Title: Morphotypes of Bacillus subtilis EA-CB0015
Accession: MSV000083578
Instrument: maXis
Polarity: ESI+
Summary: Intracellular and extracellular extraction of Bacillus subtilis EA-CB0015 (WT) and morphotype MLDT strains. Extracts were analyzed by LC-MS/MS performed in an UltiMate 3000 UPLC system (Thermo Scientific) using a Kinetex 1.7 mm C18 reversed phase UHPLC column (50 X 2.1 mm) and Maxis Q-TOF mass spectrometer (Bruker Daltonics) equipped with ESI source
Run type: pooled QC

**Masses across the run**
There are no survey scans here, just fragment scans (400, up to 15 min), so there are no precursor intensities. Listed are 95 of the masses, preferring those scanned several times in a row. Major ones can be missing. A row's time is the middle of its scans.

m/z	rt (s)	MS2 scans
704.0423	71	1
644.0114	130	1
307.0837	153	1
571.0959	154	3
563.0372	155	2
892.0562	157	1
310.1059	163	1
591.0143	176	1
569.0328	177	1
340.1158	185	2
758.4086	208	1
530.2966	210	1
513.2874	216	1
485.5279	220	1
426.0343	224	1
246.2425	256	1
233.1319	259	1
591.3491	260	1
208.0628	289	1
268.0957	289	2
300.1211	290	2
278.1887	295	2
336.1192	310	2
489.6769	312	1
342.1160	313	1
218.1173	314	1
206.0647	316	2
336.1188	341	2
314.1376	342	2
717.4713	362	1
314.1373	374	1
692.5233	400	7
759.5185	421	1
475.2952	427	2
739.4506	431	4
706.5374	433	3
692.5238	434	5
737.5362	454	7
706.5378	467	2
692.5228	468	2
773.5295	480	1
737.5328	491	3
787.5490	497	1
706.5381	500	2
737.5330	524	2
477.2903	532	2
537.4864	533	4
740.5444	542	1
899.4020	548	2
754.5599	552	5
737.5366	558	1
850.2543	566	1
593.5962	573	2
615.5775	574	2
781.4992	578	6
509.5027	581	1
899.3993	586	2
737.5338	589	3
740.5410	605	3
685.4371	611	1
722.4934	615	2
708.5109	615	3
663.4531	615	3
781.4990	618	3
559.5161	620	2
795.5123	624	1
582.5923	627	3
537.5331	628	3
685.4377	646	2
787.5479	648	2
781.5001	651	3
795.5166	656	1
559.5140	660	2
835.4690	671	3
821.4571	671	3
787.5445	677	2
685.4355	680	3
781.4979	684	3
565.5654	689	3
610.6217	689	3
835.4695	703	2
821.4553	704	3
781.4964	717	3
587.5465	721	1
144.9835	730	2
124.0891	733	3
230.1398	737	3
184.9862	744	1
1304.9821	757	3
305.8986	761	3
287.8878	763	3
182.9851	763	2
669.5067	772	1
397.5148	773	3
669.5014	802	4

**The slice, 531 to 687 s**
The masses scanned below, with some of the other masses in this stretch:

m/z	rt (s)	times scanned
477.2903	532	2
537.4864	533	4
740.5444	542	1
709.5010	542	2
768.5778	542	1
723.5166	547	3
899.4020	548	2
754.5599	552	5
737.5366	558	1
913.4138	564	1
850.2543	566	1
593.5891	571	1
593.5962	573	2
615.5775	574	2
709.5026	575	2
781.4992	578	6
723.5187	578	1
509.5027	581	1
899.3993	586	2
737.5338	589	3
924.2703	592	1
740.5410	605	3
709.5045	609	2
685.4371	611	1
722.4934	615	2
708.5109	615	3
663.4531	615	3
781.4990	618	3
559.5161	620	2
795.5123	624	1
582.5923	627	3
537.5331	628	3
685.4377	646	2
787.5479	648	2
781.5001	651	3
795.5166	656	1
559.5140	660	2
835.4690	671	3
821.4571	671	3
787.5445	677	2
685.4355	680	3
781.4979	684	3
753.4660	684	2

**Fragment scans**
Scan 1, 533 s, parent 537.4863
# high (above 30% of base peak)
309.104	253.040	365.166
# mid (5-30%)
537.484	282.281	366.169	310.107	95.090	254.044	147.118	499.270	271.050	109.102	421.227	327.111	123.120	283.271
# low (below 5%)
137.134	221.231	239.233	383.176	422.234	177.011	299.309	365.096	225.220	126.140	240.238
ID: Low-mass fragments fit 147.118 C11H15+, 109.102 C8H13+.

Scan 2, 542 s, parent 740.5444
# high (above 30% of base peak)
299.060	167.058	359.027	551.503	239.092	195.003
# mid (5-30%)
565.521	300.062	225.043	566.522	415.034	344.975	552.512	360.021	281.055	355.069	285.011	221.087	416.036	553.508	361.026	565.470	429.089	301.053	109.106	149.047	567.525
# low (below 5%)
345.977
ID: Ion formula probably C38H79NO10P+. This scan alone may not settle the call.

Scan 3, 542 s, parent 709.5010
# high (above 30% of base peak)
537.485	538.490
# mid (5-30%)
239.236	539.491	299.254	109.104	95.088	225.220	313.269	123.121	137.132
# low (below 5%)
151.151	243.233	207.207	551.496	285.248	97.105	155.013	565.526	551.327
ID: Likely formula C37H73O10P ([M+H]+, ion C37H74O10P+). Confidence 0.97.
Peak formulas, by exact mass: 137.132 = C10H17+; 225.220 = C15H29O+; 239.236 = C16H31O+

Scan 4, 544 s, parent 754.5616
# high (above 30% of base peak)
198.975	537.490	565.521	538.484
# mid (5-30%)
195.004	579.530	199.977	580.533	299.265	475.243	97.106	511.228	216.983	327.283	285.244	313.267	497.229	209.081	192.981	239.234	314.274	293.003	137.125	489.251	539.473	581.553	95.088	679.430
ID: Formula only (level 4): ion C39H81NO10P+; adduct uncertain.
Peak formulas, by exact mass: 195.004 = C5H8O6P+; 209.081 = C11H13O4+; 285.244 = C17H33O3+; 537.490 = C34H65O4+; 538.484 = C33H64NO4+; 565.521 = C36H69O4+; 580.533 = C36H70NO4+; 581.553 = C37H73O4+

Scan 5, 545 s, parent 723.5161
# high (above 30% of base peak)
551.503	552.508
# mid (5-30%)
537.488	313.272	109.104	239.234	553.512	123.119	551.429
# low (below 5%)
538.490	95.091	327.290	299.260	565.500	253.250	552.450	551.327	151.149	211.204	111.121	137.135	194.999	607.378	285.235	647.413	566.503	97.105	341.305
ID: Ion formula probably C38H76O10P+.
Peak formulas, by exact mass: 299.260 = C18H35O3+; 313.272 = C19H37O3+; 327.290 = C20H39O3+; 537.488 = C34H65O4+; 551.503 = C35H67O4+

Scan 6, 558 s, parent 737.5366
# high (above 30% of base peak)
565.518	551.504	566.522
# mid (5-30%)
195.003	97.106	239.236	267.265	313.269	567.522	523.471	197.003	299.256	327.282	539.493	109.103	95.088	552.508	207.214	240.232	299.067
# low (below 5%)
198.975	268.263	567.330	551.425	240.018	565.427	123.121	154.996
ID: Ion formula probably C39H78O10P+.
Peak formulas, by exact mass: 239.236 = C16H31O+; 299.067 = C13H16O6P+; 523.471 = C33H63O4+; 551.504 = C35H67O4+; 565.427 = C30H62O7P+; 565.518 = C36H69O4+; 567.330 = C27H52O10P+

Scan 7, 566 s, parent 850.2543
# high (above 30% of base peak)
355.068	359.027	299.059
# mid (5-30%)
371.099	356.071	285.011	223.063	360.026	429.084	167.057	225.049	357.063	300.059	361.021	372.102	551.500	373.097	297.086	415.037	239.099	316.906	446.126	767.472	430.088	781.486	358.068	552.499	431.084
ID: Likely siloxane background ion. Confidence 0.95.

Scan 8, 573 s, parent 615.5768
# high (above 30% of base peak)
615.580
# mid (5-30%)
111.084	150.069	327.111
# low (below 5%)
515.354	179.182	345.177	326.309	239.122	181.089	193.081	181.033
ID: The ion is C38H76N2NaO2+. Another ion of the same compound would help confirm this.

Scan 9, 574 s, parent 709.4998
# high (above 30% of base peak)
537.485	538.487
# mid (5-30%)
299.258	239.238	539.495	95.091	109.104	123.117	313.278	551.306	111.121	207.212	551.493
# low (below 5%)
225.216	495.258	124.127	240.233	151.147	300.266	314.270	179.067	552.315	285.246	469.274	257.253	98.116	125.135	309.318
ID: Likely formula C37H73O10P ([M+H]+, ion C37H74O10P+). Confidence 0.95.
Peak formulas, by exact mass: 123.117 = C9H15+; 207.212 = C15H27+; 239.238 = C16H31O+; 299.258 = C18H35O3+

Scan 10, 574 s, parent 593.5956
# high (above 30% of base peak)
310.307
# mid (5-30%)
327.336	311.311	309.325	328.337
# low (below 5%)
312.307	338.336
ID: The ion is C38H77N2O2+. This scan alone may not settle the call. Much of the strong signal is not assigned to this ion.

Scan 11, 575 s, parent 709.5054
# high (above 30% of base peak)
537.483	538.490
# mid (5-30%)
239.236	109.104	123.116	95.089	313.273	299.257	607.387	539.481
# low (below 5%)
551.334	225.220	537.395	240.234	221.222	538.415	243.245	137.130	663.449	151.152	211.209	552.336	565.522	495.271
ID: Likely formula C37H73O10P ([M+H]+, ion C37H74O10P+). Confidence 0.94.
Peak formulas, by exact mass: 123.116 = C9H15+; 239.236 = C16H31O+; 299.257 = C18H35O3+; 313.273 = C19H37O3+; 551.334 = C27H52O9P+

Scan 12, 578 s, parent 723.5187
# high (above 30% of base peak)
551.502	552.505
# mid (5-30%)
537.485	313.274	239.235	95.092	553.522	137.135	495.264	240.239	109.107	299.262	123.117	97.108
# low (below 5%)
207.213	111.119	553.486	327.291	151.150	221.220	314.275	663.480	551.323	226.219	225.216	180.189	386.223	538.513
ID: Ion formula probably C38H76O10P+.
Peak formulas, by exact mass: 123.117 = C9H15+; 207.213 = C15H27+; 299.262 = C18H35O3+; 313.274 = C19H37O3+; 551.502 = C35H67O4+; 553.522 = C35H69O4+

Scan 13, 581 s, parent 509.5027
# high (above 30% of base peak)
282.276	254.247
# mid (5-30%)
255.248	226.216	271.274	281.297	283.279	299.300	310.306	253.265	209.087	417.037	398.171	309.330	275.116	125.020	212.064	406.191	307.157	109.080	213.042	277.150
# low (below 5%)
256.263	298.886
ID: Ion formula probably C32H65N2O2+. This scan alone may not settle the call. Much of the strong signal is not assigned to this ion.

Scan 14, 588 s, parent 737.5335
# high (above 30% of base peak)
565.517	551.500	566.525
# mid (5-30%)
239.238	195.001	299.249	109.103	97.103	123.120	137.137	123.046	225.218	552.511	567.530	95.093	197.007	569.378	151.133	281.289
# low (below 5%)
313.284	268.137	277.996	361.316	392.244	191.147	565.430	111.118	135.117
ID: Likely formula C39H77O10P ([M+H]+, ion C39H78O10P+). Confidence 0.75. Class: Glycerophospholipids.
Peak formulas, by exact mass: 97.103 = C7H13+; 109.103 = C8H13+; 111.118 = C8H15+; 135.117 = C10H15+; 197.007 = C8H5O6+; 239.238 = C16H31O+; 569.378 = C28H58O9P+

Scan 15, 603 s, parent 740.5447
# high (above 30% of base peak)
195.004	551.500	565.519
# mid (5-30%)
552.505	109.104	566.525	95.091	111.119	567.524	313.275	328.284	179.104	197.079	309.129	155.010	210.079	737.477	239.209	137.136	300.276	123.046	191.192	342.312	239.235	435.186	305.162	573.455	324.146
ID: [M+NH4]+ of PG 32:0, C38H75O10P (rule-based lipid annotation). Only the total of carbons and double bonds is known.
Peak formulas, by exact mass: 123.046 = C7H7O2+; 155.010 = C3H8O5P+; 305.162 = C14H25O7+; 313.275 = C19H37O3+; 324.146 = C16H22NO6+; 328.284 = C19H38NO3+; 565.519 = C36H69O4+; 573.455 = C36H61O5+

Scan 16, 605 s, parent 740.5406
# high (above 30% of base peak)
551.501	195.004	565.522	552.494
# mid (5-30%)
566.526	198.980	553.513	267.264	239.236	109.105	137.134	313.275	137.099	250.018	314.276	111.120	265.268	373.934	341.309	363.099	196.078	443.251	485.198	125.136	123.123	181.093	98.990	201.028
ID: Level 3: PG 32:0 | C38H75O10P | [M+NH4]+. Only the total of carbons and double bonds is known.
Peak formulas, by exact mass: 137.134 = C10H17+; 195.004 = C5H8O6P+; 198.980 = C7H4O5P+; 239.236 = C16H31O+; 313.275 = C19H37O3+; 565.522 = C36H69O4+

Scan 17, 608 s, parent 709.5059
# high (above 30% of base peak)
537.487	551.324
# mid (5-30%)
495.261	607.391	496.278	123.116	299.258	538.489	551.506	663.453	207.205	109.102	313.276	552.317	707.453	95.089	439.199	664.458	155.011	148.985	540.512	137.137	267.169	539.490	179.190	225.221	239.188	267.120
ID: Ion formula probably C37H74O10P+.
Peak formulas, by exact mass: 109.102 = C8H13+; 123.116 = C9H15+; 155.011 = C3H8O5P+; 225.221 = C15H29O+; 299.258 = C18H35O3+; 313.276 = C19H37O3+; 537.487 = C34H65O4+; 551.506 = C35H67O4+

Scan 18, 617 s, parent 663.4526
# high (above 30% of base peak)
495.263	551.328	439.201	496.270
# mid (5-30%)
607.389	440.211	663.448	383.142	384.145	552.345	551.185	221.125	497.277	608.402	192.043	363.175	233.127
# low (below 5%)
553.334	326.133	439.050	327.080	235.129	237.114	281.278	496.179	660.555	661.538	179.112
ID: C42H63O4P, [M+H]+: Tris(2,4-di-tert-butylphenyl)phosphate or an isomer (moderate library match). CC(C)(C)c1ccc(OP(=O)(Oc2ccc(C(C)(C)C)cc2C(C)(C)C)Oc2ccc(C(C)(C)C)cc2C(C)(C)C)c(C(C)(C)C)c1.
Peak formulas, by exact mass: 383.142 = C22H24O4P+; 439.201 = C26H32O4P+; 495.263 = C30H40O4P+; 551.328 = C34H48O4P+; 607.389 = C38H56O4P+ (C4H8 lost); 663.448 = C42H64O4P+ precursor

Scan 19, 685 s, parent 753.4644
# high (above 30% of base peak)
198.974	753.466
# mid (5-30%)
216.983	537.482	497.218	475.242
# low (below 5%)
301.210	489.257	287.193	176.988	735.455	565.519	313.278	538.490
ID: Candidate ion formulas, none certain: C36H70N2O12P+, score 0.14.

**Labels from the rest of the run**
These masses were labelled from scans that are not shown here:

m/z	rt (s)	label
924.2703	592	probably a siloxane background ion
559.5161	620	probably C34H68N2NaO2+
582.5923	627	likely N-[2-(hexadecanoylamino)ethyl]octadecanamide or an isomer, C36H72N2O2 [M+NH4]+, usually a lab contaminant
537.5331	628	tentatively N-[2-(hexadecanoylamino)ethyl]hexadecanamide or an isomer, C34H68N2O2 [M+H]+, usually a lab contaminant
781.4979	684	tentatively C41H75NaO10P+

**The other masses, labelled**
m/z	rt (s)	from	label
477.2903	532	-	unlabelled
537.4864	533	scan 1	unlabelled
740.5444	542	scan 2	tentatively C38H79NO10P+
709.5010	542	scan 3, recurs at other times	probably C37H73O10P [M+H]+ (perhaps background, or a peak's tail)
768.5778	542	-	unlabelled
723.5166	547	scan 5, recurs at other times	tentatively C38H76O10P+ (perhaps background, or a peak's tail)
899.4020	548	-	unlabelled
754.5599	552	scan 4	C39H81NO10P+
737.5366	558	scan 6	tentatively C39H78O10P+
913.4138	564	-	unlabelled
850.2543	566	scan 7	probably a siloxane background ion
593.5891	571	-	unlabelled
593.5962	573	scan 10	probably C38H77N2O2+ (the spectrum may be mixed)
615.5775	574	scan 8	probably C38H76N2NaO2+
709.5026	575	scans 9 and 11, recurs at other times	probably C37H73O10P [M+H]+ (perhaps background, or a peak's tail)
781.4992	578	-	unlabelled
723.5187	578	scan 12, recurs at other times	tentatively C38H76O10P+ (perhaps background, or a peak's tail)
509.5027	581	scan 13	tentatively C32H65N2O2+ (the spectrum may be mixed)
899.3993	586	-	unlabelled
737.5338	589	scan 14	probably C39H77O10P [M+H]+
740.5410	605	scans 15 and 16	PG 32:0 or its isomer BMP, C38H75O10P [M+NH4]+
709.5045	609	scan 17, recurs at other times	tentatively C37H74O10P+ (perhaps background, or a peak's tail)
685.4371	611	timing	probably [M+Na]+ of the molecule that gives 663.4531 (tentatively Tris(2,4-di-tert-butylphenyl)phosphate or an isomer), usually a lab contaminant
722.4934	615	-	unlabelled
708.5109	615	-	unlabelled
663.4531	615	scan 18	tentatively Tris(2,4-di-tert-butylphenyl)phosphate or an isomer, C42H63O4P [M+H]+, usually a lab contaminant
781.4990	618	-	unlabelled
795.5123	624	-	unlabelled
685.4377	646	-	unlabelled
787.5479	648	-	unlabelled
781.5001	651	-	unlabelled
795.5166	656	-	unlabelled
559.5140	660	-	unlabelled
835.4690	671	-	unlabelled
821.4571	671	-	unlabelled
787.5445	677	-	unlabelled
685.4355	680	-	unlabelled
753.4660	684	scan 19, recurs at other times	unlabelled (perhaps background, or a peak's tail)

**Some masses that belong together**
- At 615 s, 2 masses probably come from one molecule, tentatively Tris(2,4-di-tert-butylphenyl)phosphate or an isomer (C42H63O4P), usually a lab contaminant: 663.4531 [M+H]+ and 685.4371 [M+Na]+.